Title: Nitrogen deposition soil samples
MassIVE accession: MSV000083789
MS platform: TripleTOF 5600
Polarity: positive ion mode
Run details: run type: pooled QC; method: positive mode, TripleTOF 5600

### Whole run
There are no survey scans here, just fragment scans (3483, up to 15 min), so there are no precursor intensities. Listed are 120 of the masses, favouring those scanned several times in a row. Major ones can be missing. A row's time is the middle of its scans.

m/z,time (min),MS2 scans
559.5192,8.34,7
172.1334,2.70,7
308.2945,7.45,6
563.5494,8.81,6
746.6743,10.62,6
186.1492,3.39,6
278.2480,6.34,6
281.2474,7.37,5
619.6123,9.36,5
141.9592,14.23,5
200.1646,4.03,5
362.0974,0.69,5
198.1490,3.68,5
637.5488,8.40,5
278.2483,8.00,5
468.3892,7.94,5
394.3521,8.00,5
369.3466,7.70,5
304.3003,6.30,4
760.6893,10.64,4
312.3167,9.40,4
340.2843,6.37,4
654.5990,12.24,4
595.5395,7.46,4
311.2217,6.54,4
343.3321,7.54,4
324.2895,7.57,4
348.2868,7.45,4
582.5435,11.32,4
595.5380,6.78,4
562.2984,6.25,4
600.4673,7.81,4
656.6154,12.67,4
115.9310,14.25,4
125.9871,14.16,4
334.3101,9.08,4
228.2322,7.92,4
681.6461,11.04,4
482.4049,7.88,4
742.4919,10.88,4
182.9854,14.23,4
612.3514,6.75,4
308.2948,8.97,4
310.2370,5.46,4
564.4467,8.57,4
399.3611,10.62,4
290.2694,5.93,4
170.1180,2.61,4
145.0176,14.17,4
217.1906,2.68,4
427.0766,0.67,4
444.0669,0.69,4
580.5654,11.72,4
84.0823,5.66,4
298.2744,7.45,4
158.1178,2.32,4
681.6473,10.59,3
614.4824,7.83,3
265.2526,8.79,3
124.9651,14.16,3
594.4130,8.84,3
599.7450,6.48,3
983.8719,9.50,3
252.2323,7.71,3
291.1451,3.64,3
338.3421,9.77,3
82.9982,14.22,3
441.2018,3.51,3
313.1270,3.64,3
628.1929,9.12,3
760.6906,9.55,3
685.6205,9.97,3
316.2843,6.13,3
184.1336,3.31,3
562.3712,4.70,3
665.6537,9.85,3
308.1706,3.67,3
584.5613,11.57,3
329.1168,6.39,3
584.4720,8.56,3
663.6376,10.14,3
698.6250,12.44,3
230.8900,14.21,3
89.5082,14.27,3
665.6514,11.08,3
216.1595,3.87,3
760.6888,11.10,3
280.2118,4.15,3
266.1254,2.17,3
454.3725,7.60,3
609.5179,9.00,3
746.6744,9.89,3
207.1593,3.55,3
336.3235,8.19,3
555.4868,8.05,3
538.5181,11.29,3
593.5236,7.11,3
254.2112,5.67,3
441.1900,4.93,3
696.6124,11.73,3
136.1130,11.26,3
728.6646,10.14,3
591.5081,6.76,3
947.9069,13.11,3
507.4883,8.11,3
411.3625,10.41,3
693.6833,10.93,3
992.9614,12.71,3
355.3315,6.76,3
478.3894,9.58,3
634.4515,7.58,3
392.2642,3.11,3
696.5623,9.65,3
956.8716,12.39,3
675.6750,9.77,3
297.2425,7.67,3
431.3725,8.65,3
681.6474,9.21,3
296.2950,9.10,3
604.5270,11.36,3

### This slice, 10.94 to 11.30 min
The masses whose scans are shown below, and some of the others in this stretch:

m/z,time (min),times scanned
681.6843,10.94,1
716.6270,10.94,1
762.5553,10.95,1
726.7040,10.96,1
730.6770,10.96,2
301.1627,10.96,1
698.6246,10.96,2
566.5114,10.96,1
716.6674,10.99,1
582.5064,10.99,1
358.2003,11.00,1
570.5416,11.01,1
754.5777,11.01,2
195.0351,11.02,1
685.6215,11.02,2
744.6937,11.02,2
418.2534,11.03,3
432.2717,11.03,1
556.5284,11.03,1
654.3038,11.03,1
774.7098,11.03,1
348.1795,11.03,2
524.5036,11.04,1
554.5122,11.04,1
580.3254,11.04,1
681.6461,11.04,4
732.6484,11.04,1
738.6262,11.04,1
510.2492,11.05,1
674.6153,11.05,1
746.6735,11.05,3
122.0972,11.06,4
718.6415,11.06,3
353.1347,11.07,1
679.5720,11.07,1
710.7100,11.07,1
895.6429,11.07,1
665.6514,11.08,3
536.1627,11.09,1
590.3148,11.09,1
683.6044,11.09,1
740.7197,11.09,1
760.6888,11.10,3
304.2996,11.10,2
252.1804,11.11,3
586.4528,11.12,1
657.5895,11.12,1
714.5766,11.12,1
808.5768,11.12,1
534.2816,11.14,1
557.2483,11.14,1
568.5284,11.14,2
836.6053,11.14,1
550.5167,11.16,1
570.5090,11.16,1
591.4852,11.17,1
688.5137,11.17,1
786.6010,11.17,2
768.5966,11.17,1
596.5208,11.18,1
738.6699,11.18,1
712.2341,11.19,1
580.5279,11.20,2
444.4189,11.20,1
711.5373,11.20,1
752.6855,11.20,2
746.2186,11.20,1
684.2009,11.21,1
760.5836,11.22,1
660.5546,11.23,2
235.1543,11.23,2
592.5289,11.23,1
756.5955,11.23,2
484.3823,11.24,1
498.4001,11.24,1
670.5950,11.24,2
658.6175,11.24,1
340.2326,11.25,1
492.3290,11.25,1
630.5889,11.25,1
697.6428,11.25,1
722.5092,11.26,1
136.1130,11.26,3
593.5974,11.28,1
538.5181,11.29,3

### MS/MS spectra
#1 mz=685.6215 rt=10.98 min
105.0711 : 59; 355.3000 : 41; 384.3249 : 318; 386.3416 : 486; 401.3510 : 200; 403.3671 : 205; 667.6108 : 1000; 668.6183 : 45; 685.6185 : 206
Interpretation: Losses from the precursor: H2O to 667.6108. Ion C44H81N2O3+, likely [M+H]+ of C44H80N2O3; structure open. Class: Fatty Acyls.
Chance of each structure for C44H80N2O3 [M+H]+: CCCCCCCCCCCCCCCCCC(=O)NCc1cccc(CNC(=O)CCCCCCCCCCC(O)CCCCCC)c1 23% | CCCCCCCCCCCCCCCCCC(=O)NCc1cccc(CNC(=O)CCCCCCCCCCCCCCCCCO)c1 (in silico) 3% | none of these 74%

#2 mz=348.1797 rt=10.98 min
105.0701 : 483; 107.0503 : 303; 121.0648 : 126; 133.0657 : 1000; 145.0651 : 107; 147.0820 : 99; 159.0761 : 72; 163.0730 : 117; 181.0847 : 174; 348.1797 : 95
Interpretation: Fragments: 181.0847 C10H13O3+, 145.0651 C10H9O+, 133.0657 C9H9O+, 121.0648 C8H9O+, 107.0503 C7H7O+, 105.0701 C8H9+. Ion C19H26NO5+, likely [M+NH4]+ of C19H22O5; structure open.
Chance of each structure for C19H22O5 [M+NH4]+: OCC(O)COc1ccc(Cc2ccc(OCC3CO3)cc2)cc1 14% | OCC(O)COc1ccccc1Cc1ccccc1OCC1CO1 6% | OCC(O)COc1ccccc1Cc1ccc(OCC2CO2)cc1 5% | none of these 75%

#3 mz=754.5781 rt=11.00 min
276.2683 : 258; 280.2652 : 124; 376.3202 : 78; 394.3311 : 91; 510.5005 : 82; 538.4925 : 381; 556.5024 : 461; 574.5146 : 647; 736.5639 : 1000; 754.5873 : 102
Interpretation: Losses from the precursor: H2O to 736.5639, C6H12O6 to 574.5146. Ion formula C43H80NO9+; adduct and structure open.

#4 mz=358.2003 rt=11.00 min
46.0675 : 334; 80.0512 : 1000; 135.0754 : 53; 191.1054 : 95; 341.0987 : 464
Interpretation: Best ion formula, uncertain: C21H28NO4+.

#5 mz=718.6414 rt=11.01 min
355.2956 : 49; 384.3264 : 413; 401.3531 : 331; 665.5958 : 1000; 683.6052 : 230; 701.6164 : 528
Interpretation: Losses from the precursor: NH3 to 701.6164, H2O + NH3 to 683.6052. Assigned ions: 701.6164 C44H81N2O4+, 683.6052 C44H79N2O3+, 665.5958 C44H77N2O2+, 401.3531 C26H45N2O+, 355.2956 C20H39N2O3+. Ion C44H84N3O4+, likely [M+NH4]+ of C44H80N2O4; structure open.

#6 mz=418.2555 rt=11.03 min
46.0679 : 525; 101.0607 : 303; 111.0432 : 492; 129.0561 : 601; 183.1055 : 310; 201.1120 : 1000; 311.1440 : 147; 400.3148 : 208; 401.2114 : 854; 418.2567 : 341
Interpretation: Unknown.

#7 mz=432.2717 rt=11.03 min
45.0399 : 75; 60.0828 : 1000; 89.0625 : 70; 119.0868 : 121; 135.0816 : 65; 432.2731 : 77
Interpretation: Best ion formula, uncertain: C25H38NO5+. Another ion of the same compound would help confirm this.

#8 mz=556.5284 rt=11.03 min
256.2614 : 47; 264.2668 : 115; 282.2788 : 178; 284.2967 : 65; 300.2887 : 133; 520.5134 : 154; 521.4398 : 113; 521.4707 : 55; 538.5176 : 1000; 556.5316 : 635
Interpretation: Losses from the precursor: H2O to 538.5176, 2 H2O to 520.5134. Likely the lipid Cer 34:0;O3 (C34H69NO4, [M+H]+). This scan alone may not settle the call.

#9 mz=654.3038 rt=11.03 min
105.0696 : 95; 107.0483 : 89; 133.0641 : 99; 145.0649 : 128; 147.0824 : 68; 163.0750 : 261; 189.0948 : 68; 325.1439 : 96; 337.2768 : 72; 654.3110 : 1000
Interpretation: Best ion formula, uncertain: C39H44NO8+. This scan alone may not settle the call.

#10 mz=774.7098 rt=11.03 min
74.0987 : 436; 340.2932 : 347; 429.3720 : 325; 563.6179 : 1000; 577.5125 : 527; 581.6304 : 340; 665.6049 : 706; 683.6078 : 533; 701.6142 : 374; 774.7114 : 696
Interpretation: Unknown.

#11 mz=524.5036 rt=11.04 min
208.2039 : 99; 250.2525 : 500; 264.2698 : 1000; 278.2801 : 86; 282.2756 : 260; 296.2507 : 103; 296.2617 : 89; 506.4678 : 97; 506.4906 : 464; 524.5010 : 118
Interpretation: Losses from the precursor: H2O to 506.4906. A weak lead: Cer 33:1;O2, C33H65NO3, [M+H]+.

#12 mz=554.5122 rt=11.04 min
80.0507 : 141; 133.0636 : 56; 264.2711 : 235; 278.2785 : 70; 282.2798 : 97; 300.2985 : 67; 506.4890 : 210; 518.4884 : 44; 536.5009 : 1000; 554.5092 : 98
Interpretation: Losses from the precursor: H2O to 536.5009. A weak lead: Cer 34:1;O3, C34H67NO4, [M+H]+.

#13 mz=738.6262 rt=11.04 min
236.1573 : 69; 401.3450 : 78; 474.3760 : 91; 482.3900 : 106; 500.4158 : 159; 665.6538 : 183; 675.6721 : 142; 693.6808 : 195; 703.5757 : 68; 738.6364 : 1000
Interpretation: No annotation.

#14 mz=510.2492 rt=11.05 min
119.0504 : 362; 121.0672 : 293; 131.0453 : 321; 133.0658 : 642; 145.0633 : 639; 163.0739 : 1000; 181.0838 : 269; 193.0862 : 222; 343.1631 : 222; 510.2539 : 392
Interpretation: Fragments: 193.0862 C11H13O3+, 163.0739 C10H11O2+, 145.0633 C10H9O+, 133.0658 C9H9O+, 119.0504 C8H7O+. Best ion formula, uncertain: C29H36NO7+.

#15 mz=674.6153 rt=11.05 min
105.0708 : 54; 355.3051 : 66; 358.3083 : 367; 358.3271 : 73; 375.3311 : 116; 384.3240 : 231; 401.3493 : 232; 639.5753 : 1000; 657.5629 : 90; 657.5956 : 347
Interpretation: Losses from the precursor: NH3 to 657.5956, H2O + NH3 to 639.5753.

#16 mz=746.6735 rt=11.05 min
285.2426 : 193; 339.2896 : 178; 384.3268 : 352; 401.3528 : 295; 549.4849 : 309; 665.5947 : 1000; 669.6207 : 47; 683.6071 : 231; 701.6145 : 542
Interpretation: Losses from the precursor: C2H7N to 701.6145. Ranked ion formulas (unconfirmed): C47H88NO5+, score 0.11.

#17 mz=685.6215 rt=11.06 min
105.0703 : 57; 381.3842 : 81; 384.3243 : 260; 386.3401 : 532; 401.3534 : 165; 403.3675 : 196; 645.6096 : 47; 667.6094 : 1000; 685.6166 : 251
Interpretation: Losses from the precursor: H2O to 667.6094. Assigned product ions: 667.6094 C44H79N2O2+, 386.3401 C26H44NO+, 384.3243 C26H42NO+. Ion C44H81N2O3+, likely [M+H]+ of C44H80N2O3; structure open. Class: Fatty Acyls.
Chance of each structure for C44H80N2O3 [M+H]+: CCCCCCCCCCCCCCCCCC(=O)NCc1cccc(CNC(=O)CCCCCCCCCCC(O)CCCCCC)c1 23% | CCCCCCCCCCCCCCCCCC(=O)NCc1cccc(CNC(=O)CCCCCCCCCCCCCCCCCO)c1 (in silico) 3% | none of these 74%

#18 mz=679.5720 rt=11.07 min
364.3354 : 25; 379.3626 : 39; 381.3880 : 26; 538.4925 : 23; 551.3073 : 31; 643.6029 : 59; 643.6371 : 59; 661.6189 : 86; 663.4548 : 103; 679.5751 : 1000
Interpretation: Best ion formula, uncertain: C42H76N2NaO3+. Another ion of the same compound would help confirm this.

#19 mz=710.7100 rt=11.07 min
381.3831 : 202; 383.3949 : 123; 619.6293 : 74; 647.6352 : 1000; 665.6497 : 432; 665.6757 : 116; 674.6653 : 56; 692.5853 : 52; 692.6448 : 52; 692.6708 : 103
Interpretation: Losses from the precursor: C2H7N to 665.6497. Ranked ion formulas (unconfirmed): C45H92NO4+, score 0.10.

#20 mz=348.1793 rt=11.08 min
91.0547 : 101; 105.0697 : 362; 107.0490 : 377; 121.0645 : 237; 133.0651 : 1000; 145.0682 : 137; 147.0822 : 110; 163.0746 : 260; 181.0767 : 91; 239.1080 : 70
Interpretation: Ion C19H26NO5+, likely [M+NH4]+ of C19H22O5; structure open.
Chance of each structure for C19H22O5 [M+NH4]+: OCC(O)COc1ccc(Cc2ccc(OCC3CO3)cc2)cc1 13% | OCC(O)COc1ccccc1Cc1ccccc1OCC1CO1 6% | OCC(O)COc1ccccc1Cc1ccc(OCC2CO2)cc1 5% | none of these 76%

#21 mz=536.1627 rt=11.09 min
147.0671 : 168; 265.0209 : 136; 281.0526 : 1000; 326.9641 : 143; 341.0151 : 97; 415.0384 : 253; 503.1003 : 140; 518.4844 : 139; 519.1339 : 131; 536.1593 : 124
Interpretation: Reads as siloxane background ion.

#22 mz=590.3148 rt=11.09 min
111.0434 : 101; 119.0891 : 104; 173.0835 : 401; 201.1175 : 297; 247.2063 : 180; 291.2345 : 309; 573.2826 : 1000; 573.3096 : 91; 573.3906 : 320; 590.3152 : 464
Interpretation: Ion formula C28H48NO12+; adduct and structure open. This scan alone may not settle the call.

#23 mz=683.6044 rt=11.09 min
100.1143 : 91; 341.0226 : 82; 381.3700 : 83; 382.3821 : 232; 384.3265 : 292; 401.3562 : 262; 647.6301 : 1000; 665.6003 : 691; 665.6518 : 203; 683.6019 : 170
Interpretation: Losses from the precursor: H2O to 665.6003. Best ion formula, uncertain: C44H79N2O3+. Another ion of the same compound would help confirm this.

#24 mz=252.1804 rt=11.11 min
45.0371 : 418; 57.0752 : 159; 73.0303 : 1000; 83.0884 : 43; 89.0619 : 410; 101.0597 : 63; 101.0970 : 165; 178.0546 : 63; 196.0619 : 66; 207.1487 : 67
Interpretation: [M+NH4]+ of C11H22O5; best candidate, uncertain: 2-[2-(2-butoxyethoxy)ethoxy]ethyl formate, CCCCOCCOCCOCCOC=O. Class: Carboxylic acids and derivatives.
Chance of each structure for C11H22O5 [M+NH4]+: 2-[2-(2-butoxyethoxy)ethoxy]ethyl formate, CCCCOCCOCCOCCOC=O 51% | none of these 49%

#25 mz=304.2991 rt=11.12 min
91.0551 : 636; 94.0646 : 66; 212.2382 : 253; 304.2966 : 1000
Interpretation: Ranked ion formulas (unconfirmed): C21H38N+, score 0.87.

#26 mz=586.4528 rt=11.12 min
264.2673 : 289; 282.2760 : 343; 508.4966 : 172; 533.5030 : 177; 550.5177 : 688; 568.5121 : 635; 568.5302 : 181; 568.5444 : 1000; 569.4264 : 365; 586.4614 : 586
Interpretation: Losses from the precursor: NH3 to 569.4264.

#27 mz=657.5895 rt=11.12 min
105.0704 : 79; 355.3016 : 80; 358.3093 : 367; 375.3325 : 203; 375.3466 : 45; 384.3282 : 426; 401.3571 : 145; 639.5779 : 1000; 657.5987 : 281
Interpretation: Losses from the precursor: H2O to 639.5779. Ion C42H77N2O3+, likely [M+H]+ of C42H76N2O3; structure open. Class: Fatty Acyls.

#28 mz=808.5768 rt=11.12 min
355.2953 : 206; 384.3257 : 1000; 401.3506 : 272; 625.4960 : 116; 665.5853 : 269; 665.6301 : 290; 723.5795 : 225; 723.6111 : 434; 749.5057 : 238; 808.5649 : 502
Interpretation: Losses from the precursor: C3H9N to 749.5057. Best ion formula, uncertain: C44H84NNaO8P+. Another ion of the same compound would help confirm this.

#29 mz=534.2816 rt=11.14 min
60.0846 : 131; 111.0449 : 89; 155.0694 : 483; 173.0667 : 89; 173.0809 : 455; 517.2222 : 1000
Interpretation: Best ion formula, uncertain: C32H40NO6+. Another ion of the same compound would help confirm this.

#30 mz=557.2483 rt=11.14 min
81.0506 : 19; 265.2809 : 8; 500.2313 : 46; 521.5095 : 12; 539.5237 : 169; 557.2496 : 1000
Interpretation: Best ion formula, uncertain: C32H38NaO7+. Another ion of the same compound would help confirm this.

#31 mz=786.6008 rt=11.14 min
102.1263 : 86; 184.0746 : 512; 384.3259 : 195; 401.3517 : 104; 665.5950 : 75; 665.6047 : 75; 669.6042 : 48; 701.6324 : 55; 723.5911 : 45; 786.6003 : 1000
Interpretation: Level 3: PC 36:2 | C44H84NO8P | [M+H]+.

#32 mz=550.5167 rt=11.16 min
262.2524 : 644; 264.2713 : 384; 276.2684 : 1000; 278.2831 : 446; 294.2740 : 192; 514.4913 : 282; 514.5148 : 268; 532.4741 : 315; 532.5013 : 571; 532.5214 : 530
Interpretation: Best ion formula, uncertain: C35H68NO3+. This scan alone may not settle the call.

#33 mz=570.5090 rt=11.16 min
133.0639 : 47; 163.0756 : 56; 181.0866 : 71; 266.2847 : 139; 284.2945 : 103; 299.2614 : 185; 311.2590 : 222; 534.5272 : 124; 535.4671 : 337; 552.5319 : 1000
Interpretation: Ion formula C34H68NO5+; adduct and structure open.

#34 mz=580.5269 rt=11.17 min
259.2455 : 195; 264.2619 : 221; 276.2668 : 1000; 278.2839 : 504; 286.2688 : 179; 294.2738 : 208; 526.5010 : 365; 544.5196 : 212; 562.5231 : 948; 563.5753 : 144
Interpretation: Losses from the precursor: 3 H2O to 526.5010. Best ion formula, uncertain: C36H70NO4+.

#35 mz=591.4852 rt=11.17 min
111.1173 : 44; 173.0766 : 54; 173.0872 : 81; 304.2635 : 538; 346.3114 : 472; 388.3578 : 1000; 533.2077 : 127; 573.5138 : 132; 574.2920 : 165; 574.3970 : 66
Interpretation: Ion C39H63N2O2+, likely [M+H]+ of C39H62N2O2; structure open. Class: Benzene and substituted derivatives.
Chance of each structure for C39H62N2O2 [M+H]+: CCCCCCCCCCCCCC(=O)N(C(=O)Nc1c(C(C)C)cccc1C(C)C)c1c(C(C)C)cccc1C(C)C (in silico) 19% | none of these 81%

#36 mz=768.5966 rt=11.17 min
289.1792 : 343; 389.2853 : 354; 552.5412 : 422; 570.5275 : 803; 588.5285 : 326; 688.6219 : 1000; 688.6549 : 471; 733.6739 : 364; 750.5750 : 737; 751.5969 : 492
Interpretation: Best ion formula, uncertain: C44H82NO9+.

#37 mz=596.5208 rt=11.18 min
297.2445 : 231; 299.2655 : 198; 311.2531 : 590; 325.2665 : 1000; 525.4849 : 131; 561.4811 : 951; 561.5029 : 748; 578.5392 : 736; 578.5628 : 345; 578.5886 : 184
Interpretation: Losses from the precursor: H2O + NH3 to 561.4811. Best ion formula, uncertain: C36H70NO5+.

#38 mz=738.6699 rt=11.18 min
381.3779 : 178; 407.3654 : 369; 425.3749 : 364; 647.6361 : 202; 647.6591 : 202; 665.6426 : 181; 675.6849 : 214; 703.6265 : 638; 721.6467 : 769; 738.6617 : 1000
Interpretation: Losses from the precursor: NH3 to 721.6467. Ranked ion formulas (unconfirmed): C44H88N3O5+, score 0.23.

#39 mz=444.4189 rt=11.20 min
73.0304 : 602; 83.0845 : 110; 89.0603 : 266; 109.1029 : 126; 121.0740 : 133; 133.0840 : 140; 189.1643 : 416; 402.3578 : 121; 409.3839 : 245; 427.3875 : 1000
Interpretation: Losses from the precursor: H2O + NH3 to 409.3839. Small ions: 109.1029 C8H13+, 89.0603 C4H9O2+, 83.0845 C6H11+, 73.0304 C3H5O2+.

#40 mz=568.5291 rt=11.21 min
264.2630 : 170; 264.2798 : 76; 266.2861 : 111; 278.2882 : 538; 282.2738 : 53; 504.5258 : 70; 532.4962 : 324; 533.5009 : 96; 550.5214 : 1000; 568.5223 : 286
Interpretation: Losses from the precursor: H2O to 550.5214. A weak lead: Cer 35:1;O3, C35H69NO4, [M+H]+.

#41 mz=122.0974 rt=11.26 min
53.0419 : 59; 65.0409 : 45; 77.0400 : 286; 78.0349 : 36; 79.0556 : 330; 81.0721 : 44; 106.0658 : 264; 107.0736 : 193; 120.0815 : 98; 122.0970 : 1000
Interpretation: Peaks explained: 79.0556 C6H7+, 77.0400 C6H5+. Ion C8H12N+, likely [M+H]+ of C8H11N; structure open. Class: Pyridines and derivatives.
Chance of each structure for C8H11N [M+H]+: 2,4,6-Trimethylpyridine, Cc1cc(C)nc(C)c1 15% | 2,3,6-trimethylpyridine, Cc1ccc(C)c(C)n1 6% | 2,3,5-Trimethylpyridine, Cc1cnc(C)c(C)c1 4% | none of these 75%

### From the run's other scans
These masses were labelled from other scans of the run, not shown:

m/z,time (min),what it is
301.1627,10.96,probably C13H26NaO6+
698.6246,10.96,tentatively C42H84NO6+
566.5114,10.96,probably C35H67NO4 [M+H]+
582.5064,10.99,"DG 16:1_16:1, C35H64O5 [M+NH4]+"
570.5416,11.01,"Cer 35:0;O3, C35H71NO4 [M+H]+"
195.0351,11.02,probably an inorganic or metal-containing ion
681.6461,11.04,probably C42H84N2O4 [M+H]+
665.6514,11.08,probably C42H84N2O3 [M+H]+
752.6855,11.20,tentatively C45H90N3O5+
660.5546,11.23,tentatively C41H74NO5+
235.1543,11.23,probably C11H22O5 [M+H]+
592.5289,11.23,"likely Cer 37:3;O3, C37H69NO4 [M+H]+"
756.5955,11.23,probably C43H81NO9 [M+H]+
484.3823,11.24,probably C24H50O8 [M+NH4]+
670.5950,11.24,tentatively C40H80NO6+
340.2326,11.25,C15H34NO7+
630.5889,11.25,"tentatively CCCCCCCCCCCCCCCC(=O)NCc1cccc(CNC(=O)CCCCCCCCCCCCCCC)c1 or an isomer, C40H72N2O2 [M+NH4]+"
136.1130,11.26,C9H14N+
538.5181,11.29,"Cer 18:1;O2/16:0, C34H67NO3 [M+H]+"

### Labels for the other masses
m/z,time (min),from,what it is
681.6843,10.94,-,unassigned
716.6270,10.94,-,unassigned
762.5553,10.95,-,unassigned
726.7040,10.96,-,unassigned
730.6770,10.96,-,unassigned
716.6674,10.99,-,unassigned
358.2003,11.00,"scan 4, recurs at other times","tentatively C21H28NO4+ (perhaps background, or a peak's tail)"
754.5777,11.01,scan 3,C43H80NO9+
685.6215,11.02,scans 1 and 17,probably C44H80N2O3 [M+H]+
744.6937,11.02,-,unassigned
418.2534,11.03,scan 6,unassigned
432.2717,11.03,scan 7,tentatively C25H38NO5+
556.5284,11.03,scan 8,"likely Cer 34:0;O3, C34H69NO4 [M+H]+"
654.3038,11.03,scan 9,tentatively C39H44NO8+
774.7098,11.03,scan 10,unassigned
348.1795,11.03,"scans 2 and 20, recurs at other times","probably C19H22O5 [M+NH4]+ (perhaps background, or a peak's tail)"
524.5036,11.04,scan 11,"tentatively Cer 33:1;O2, C33H65NO3 [M+H]+"
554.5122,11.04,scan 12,"tentatively Cer 34:1;O3, C34H67NO4 [M+H]+"
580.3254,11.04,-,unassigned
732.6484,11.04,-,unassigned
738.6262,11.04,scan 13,unassigned
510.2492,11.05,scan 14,tentatively C29H36NO7+
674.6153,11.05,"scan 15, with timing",probably [M+NH4]+ of the molecule that gives 657.5895 (C42H76N2O3)
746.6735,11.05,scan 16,unassigned
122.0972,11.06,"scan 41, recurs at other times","probably C8H11N [M+H]+ (perhaps background, or a peak's tail)"
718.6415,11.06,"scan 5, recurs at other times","probably C44H80N2O4 [M+NH4]+ (perhaps background, or a peak's tail)"
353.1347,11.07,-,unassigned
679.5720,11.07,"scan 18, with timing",probably [M+Na]+ of the molecule that gives 657.5895 (C42H76N2O3)
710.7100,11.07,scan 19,unassigned
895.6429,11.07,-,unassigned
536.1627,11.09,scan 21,probably a siloxane background ion
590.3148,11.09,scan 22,probably C28H48NO12+
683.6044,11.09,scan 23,tentatively C44H79N2O3+
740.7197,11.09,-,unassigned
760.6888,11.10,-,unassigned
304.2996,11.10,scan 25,unassigned
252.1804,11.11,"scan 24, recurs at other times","tentatively 2-[2-(2-butoxyethoxy)ethoxy]ethyl formate, C11H22O5 [M+NH4]+, usually a lab contaminant (perhaps background, or a peak's tail)"
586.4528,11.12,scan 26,unassigned
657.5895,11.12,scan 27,probably C42H76N2O3 [M+H]+
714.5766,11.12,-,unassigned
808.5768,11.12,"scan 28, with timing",probably [M+Na]+ of the molecule that gives 786.6010 (PC 36:2)
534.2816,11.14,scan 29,tentatively C32H40NO6+
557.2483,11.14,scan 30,tentatively C32H38NaO7+
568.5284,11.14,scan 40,"tentatively Cer 35:1;O3, C35H69NO4 [M+H]+"
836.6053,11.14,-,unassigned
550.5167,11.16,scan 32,tentatively C35H68NO3+
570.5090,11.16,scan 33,probably C34H68NO5+
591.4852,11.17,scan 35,probably C39H62N2O2 [M+H]+
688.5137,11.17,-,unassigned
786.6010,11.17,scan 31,"PC 36:2, C44H84NO8P [M+H]+"
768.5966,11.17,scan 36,tentatively C44H82NO9+
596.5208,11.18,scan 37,tentatively C36H70NO5+
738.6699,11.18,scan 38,unassigned
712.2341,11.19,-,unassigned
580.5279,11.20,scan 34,tentatively C36H70NO4+
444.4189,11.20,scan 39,unassigned
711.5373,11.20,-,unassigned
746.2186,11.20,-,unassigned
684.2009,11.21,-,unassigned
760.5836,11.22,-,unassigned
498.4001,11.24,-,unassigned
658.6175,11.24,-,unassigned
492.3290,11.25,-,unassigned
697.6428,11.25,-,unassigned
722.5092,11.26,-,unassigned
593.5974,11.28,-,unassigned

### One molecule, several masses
- At 11.12 min, 3 masses probably come from one molecule, C42H76N2O3: 657.5895 [M+H]+, 679.5720 [M+Na]+ and 674.6153 [M+NH4]+.
- At 11.17 min, 2 masses probably come from one molecule, PC 36:2 (C44H84NO8P): 786.6010 [M+H]+ and 808.5768 [M+Na]+.